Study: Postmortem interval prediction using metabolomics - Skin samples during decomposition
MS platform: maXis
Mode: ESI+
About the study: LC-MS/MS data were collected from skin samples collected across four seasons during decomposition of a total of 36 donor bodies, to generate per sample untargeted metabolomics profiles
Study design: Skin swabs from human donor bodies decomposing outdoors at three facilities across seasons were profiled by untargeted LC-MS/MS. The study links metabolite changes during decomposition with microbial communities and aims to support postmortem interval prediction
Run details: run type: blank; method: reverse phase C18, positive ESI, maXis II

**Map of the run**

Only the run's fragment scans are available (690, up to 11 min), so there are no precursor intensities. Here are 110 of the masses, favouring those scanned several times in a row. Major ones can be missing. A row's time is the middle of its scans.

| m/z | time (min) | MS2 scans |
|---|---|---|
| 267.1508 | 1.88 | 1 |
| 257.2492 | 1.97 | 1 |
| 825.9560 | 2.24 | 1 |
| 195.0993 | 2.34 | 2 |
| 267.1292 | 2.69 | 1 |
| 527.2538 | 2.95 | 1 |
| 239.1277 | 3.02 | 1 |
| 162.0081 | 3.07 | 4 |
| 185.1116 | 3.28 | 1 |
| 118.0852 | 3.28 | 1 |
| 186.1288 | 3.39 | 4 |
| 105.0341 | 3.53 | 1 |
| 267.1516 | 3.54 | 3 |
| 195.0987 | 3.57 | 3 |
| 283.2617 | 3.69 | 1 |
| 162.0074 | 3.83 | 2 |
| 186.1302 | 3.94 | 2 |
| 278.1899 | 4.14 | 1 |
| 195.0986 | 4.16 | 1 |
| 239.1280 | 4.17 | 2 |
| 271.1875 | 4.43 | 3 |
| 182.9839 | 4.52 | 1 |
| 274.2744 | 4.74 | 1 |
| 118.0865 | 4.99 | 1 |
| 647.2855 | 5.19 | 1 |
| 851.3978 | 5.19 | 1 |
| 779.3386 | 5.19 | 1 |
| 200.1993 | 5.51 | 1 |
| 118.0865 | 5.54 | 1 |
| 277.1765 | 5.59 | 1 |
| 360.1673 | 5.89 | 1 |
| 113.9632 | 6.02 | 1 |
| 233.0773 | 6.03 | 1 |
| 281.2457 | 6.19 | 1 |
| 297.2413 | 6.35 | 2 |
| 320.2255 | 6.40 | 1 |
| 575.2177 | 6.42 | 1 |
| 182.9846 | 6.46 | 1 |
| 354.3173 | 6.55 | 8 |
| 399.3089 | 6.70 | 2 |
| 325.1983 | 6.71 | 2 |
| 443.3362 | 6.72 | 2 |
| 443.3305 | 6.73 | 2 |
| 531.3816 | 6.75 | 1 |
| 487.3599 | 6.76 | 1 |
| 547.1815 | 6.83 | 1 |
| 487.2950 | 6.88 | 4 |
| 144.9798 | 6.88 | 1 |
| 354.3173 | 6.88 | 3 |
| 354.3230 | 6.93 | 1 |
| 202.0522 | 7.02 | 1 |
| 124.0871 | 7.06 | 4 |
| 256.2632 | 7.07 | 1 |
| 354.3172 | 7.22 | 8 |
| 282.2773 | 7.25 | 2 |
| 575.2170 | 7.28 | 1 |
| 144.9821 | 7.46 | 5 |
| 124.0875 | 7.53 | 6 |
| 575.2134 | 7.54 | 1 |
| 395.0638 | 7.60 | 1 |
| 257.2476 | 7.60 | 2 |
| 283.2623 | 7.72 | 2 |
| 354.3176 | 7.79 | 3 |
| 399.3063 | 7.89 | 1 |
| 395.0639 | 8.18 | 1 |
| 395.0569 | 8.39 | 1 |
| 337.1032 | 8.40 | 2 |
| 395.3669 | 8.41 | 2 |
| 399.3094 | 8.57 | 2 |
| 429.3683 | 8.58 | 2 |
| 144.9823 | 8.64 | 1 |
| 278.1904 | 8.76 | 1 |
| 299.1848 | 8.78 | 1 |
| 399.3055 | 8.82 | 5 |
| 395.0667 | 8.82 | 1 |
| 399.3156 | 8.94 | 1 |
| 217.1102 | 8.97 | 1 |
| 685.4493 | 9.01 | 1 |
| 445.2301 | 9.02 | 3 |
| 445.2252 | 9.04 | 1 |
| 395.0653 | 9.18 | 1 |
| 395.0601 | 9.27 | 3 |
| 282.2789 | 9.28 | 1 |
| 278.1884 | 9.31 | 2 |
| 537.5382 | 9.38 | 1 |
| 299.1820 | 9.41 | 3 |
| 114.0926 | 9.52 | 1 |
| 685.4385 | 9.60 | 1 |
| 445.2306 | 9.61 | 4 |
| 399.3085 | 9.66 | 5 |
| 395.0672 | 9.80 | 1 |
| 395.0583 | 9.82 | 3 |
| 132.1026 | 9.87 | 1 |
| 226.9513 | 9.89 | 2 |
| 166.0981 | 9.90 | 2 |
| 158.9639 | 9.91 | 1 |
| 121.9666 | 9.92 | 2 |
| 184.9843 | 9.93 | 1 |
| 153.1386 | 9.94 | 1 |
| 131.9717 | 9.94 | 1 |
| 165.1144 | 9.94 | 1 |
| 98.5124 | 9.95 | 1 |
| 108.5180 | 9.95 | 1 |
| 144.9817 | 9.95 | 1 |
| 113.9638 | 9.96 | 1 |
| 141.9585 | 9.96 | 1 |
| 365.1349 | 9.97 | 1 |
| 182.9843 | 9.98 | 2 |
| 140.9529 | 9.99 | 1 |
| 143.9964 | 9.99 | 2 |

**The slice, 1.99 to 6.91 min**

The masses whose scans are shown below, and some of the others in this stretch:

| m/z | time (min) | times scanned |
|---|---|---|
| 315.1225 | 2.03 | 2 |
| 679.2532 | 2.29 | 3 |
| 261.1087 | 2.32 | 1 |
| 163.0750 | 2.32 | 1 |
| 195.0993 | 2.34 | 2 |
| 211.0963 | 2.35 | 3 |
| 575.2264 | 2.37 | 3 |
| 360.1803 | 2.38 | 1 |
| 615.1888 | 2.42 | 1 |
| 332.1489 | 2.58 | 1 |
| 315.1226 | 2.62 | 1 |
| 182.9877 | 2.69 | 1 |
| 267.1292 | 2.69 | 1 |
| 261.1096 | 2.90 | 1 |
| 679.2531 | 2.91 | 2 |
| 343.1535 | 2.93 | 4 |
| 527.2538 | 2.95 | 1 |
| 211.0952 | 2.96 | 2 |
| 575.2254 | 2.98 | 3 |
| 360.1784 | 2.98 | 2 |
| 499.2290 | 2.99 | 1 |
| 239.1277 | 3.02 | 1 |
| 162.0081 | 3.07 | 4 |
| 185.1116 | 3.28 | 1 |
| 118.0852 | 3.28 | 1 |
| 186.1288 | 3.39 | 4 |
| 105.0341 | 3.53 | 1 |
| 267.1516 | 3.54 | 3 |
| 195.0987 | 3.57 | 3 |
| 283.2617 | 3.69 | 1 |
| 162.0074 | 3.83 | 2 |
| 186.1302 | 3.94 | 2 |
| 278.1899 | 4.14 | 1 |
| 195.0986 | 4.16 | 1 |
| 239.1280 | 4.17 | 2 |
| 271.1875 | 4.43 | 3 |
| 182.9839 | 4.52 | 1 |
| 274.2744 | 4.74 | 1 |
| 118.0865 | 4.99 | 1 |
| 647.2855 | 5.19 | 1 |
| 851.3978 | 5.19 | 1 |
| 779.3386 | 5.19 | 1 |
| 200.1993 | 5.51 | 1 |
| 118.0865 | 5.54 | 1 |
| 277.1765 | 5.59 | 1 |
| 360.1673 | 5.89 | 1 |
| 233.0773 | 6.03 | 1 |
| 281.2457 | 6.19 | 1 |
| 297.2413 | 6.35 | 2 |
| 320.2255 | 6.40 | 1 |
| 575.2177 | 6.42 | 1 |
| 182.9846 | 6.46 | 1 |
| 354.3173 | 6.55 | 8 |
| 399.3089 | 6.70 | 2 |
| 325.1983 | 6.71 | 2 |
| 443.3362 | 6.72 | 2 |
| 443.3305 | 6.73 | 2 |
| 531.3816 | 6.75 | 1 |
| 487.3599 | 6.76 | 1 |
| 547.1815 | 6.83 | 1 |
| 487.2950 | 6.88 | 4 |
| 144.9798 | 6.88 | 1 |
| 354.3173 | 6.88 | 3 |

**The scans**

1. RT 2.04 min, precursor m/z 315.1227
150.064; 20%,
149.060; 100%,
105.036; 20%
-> [M+H]+ of C18H18O5, probably Diethylene glycol dibenzoate, O=C(OCCOCCOC(=O)c1ccccc1)c1ccccc1. This scan alone may not settle the call. (p = 0.87).
Structure candidates for C18H18O5 [M+H]+, most likely first: 0.87 Diethylene glycol dibenzoate, O=C(OCCOCCOC(=O)c1ccccc1)c1ccccc1 | 0.13 something else

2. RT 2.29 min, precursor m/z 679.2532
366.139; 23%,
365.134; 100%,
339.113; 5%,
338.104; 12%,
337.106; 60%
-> Tentative formulas, best first: C26H48O18P+, score 0.09.

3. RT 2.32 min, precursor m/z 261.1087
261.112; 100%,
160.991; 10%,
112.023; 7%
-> Ion formula probably C13H18NaO4+. This ion alone may not settle the call.

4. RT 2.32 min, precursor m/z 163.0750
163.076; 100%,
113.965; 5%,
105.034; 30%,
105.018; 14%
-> C10H11O2+; most likely C10H10O2 as [M+H]+. No structure assigned. (p = 0.84).
Structure candidates for C10H10O2 [M+H]+, most likely first: 0.35 Benzoylacetone, CC(=O)CC(=O)c1ccccc1 | 0.11 Allyl benzoate, C=CCOC(=O)c1ccccc1 | 0.07 1-(7-methoxycyclohepta-1,3,4,6-tetraen-1-yl)ethanone, COC1=CC=C=CC=C1C(C)=O | 0.47 something else

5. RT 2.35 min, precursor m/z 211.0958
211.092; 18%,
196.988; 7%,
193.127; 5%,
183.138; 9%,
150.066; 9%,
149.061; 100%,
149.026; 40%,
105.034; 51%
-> [M+H]+ of C11H14O4, probably 2-(2-Hydroxyethoxy)ethyl benzoate, O=C(OCCOCCO)c1ccccc1. (p = 0.73). Likely class: Benzene and substituted derivatives.
Structure candidates for C11H14O4 [M+H]+, most likely first: 0.73 2-(2-Hydroxyethoxy)ethyl benzoate, O=C(OCCOCCO)c1ccccc1 | 0.27 something else

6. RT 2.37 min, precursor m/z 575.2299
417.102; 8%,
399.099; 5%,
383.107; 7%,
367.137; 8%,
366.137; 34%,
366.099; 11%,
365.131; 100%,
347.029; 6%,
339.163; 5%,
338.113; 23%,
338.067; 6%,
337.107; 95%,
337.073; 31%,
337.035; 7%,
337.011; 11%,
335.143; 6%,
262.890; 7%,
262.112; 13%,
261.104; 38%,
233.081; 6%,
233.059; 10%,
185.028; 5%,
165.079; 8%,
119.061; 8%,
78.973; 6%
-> Ion formula probably C31H36NaO9+. This scan alone may not settle the call. Some main peaks are unassigned, so the spectrum may be mixed.

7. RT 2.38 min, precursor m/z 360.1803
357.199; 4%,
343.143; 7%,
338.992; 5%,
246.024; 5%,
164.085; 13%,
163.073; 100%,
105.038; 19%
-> Ion formula probably C20H26NO5+. This scan alone may not settle the call. Some main peaks are unassigned, so the spectrum may be mixed.

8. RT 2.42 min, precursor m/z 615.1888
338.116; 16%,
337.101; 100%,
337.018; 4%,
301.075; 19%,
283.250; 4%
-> Unassigned.

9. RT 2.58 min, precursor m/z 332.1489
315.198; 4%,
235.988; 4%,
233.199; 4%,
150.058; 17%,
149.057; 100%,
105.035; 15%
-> Composition C18H22NO5+; not identified further. This scan alone may not settle the call. Some main peaks are unassigned, so the spectrum may be mixed.

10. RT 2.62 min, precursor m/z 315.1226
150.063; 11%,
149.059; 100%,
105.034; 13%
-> [M+H]+ of C18H18O5, probably Diethylene glycol dibenzoate, O=C(OCCOCCOC(=O)c1ccccc1)c1ccccc1. (p = 0.84).
Structure candidates for C18H18O5 [M+H]+, most likely first: 0.84 Diethylene glycol dibenzoate, O=C(OCCOCCOC(=O)c1ccccc1)c1ccccc1 | 0.16 something else

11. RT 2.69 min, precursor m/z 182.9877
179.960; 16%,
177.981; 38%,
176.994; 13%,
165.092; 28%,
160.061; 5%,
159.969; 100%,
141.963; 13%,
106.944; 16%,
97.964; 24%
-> Reads as inorganic or metal-containing ion. This scan alone may not settle the call. (p = 0.75)

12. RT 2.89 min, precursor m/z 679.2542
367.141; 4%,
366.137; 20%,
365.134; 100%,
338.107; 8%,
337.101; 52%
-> Tentative formulas, best first: C33H43O15+, score 0.34; C31H44NaO15+, score 0.14; C28H43N2O17+, score 0.09.

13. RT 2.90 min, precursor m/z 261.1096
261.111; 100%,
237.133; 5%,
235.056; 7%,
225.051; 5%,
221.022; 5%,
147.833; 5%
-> Ion formula probably C13H18NaO4+. This ion alone may not settle the call.

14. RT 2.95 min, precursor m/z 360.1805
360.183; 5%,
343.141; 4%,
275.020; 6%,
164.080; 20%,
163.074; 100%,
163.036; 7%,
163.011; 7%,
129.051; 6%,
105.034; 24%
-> [M+NH4]+ of C20H22O5; probably Di(propylene glycol) dibenzoate, CC(COCC(C)OC(=O)c1ccccc1)OC(=O)c1ccccc1 or a near isomer. (p = 0.79). Likely class: Benzene and substituted derivatives. This scan alone may not settle the call.
Structure candidates for C20H22O5 [M+NH4]+, most likely first: 0.46 Di(propylene glycol) dibenzoate, CC(COCC(C)OC(=O)c1ccccc1)OC(=O)c1ccccc1 | 0.19 2-(2-benzoyloxypropoxy)propyl benzoate, CC(COC(=O)c1ccccc1)OCC(C)OC(=O)c1ccccc1 | 0.09 2-(1-benzoyloxypropan-2-yloxy)propyl benzoate, CC(COC(=O)c1ccccc1)OC(C)COC(=O)c1ccccc1 | 0.08 3-(3-benzoyloxypropoxy)propyl benzoate, O=C(OCCCOCCCOC(=O)c1ccccc1)c1ccccc1 | 0.18 something else

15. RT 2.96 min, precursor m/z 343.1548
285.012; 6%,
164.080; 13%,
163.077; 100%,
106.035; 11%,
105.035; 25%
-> [M+H]+ of C20H22O5; probably Di(propylene glycol) dibenzoate, CC(COCC(C)OC(=O)c1ccccc1)OC(=O)c1ccccc1 or a near isomer. This scan alone may not settle the call. (p = 0.70).
Structure candidates for C20H22O5 [M+H]+, most likely first: 0.47 Di(propylene glycol) dibenzoate, CC(COCC(C)OC(=O)c1ccccc1)OC(=O)c1ccccc1 | 0.07 2-(2-benzoyloxypropoxy)propyl benzoate, CC(COC(=O)c1ccccc1)OCC(C)OC(=O)c1ccccc1 | 0.05 3-(3-benzoyloxypropoxy)propyl benzoate, O=C(OCCCOCCCOC(=O)c1ccccc1)c1ccccc1 | 0.41 something else

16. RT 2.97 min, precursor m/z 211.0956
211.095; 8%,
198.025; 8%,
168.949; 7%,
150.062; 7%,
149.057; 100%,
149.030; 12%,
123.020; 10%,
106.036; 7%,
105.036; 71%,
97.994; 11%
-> Composition C11H15O4+; not identified further. This scan alone may not settle the call. Some main peaks are unassigned, so the spectrum may be mixed.

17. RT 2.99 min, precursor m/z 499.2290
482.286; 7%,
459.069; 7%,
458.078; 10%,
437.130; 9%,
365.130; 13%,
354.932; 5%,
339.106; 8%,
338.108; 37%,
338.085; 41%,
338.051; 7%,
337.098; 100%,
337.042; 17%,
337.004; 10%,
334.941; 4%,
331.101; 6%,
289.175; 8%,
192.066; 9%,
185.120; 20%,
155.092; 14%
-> Composition C26H36NaO8+; not identified further. This ion alone may not settle the call. Some main peaks are unassigned, so the spectrum may be mixed.

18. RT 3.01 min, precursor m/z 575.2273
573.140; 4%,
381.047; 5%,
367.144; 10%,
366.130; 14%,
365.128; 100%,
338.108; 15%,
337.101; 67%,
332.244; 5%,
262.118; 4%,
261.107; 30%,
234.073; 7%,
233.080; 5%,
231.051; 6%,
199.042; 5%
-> Ion formula probably C31H36NaO9+. This scan alone may not settle the call. Some main peaks are unassigned, so the spectrum may be mixed.

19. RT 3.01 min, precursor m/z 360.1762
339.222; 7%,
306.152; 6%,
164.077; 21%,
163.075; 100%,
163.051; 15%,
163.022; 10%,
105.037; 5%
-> [M+NH4]+ of C20H22O5; probably Di(propylene glycol) dibenzoate, CC(COCC(C)OC(=O)c1ccccc1)OC(=O)c1ccccc1 or a near isomer. (p = 0.78). Likely class: Benzene and substituted derivatives. This scan alone may not settle the call.
Structure candidates for C20H22O5 [M+NH4]+, most likely first: 0.46 Di(propylene glycol) dibenzoate, CC(COCC(C)OC(=O)c1ccccc1)OC(=O)c1ccccc1 | 0.19 2-(2-benzoyloxypropoxy)propyl benzoate, CC(COC(=O)c1ccccc1)OCC(C)OC(=O)c1ccccc1 | 0.09 2-(1-benzoyloxypropan-2-yloxy)propyl benzoate, CC(COC(=O)c1ccccc1)OC(C)COC(=O)c1ccccc1 | 0.08 3-(3-benzoyloxypropoxy)propyl benzoate, O=C(OCCCOCCCOC(=O)c1ccccc1)c1ccccc1 | 0.18 something else

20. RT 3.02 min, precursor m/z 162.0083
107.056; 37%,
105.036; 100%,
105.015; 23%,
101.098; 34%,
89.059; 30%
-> Unassigned.

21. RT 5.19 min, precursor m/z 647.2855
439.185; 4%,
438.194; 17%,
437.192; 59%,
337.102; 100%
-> No annotation.

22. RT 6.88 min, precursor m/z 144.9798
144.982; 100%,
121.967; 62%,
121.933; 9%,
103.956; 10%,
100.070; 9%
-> Reads as inorganic or metal-containing ion. This scan alone may not settle the call. (p = 0.73)

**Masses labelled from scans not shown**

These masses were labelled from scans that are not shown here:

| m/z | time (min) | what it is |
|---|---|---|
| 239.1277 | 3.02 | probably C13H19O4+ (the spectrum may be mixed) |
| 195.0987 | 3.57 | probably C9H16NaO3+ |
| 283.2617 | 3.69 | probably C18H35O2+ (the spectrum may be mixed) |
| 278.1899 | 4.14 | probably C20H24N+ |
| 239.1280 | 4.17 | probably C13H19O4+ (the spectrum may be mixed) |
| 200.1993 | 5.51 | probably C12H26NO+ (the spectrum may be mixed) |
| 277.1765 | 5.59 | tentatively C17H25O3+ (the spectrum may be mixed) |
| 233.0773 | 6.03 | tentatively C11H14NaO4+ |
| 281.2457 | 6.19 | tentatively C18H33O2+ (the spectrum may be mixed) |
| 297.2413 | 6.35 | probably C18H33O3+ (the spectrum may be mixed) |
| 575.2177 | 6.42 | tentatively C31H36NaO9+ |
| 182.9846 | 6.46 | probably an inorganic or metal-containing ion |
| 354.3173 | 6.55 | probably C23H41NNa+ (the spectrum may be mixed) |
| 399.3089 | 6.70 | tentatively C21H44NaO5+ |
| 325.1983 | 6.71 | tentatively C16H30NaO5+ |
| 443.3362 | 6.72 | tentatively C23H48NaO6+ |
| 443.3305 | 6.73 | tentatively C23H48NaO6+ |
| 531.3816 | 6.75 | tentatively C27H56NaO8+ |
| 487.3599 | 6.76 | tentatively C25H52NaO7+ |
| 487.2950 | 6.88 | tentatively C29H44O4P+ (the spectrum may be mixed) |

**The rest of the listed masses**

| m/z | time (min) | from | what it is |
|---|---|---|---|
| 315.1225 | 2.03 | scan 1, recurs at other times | likely Diethylene glycol dibenzoate, C18H18O5 [M+H]+, usually a lab contaminant (perhaps background, or a peak's tail) |
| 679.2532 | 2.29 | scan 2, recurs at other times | no label (perhaps background, or a peak's tail) |
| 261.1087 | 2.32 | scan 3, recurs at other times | tentatively C13H18NaO4+ (perhaps background, or a peak's tail) |
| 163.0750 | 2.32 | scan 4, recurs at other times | probably C10H10O2 [M+H]+ (perhaps background, or a peak's tail) |
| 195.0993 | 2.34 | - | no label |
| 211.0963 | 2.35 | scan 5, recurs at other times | likely 2-(2-Hydroxyethoxy)ethyl benzoate, C11H14O4 [M+H]+, usually a lab contaminant (perhaps background, or a peak's tail) |
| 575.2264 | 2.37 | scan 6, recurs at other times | tentatively C31H36NaO9+ (the spectrum may be mixed) (perhaps background, or a peak's tail) |
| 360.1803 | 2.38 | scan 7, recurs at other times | tentatively C20H26NO5+ (the spectrum may be mixed) (perhaps background, or a peak's tail) |
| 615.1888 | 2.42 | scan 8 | no label |
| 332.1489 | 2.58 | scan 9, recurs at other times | probably C18H22NO5+ (the spectrum may be mixed) (perhaps background, or a peak's tail) |
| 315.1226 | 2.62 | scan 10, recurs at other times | likely Diethylene glycol dibenzoate, C18H18O5 [M+H]+, usually a lab contaminant (perhaps background, or a peak's tail) |
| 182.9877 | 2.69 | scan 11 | probably an inorganic or metal-containing ion |
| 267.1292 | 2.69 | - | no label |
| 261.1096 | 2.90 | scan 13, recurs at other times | tentatively C13H18NaO4+ (perhaps background, or a peak's tail) |
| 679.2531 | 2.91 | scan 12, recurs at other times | no label (perhaps background, or a peak's tail) |
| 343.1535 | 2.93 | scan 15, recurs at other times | likely Di(propylene glycol) dibenzoate or an isomer, C20H22O5 [M+H]+, usually a lab contaminant (perhaps background, or a peak's tail) |
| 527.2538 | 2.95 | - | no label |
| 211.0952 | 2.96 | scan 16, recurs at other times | probably C11H15O4+ (the spectrum may be mixed) (perhaps background, or a peak's tail) |
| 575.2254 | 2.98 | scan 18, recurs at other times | tentatively C31H36NaO9+ (the spectrum may be mixed) (perhaps background, or a peak's tail) |
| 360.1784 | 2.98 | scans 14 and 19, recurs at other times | likely Di(propylene glycol) dibenzoate or an isomer, C20H22O5 [M+NH4]+, usually a lab contaminant (perhaps background, or a peak's tail) |
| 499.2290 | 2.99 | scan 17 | probably C26H36NaO8+ (the spectrum may be mixed) |
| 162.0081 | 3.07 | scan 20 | no label |
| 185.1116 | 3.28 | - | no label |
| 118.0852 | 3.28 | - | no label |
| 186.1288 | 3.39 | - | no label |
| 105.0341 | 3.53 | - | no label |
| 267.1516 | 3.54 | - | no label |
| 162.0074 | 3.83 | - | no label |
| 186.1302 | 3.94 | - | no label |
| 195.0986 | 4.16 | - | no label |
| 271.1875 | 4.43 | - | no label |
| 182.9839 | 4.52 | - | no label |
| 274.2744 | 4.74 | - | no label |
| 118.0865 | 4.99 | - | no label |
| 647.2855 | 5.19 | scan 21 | no label |
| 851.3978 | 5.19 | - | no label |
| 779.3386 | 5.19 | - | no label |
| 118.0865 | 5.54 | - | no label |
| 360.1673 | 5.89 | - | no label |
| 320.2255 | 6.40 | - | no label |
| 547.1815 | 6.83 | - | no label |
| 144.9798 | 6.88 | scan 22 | probably an inorganic or metal-containing ion |
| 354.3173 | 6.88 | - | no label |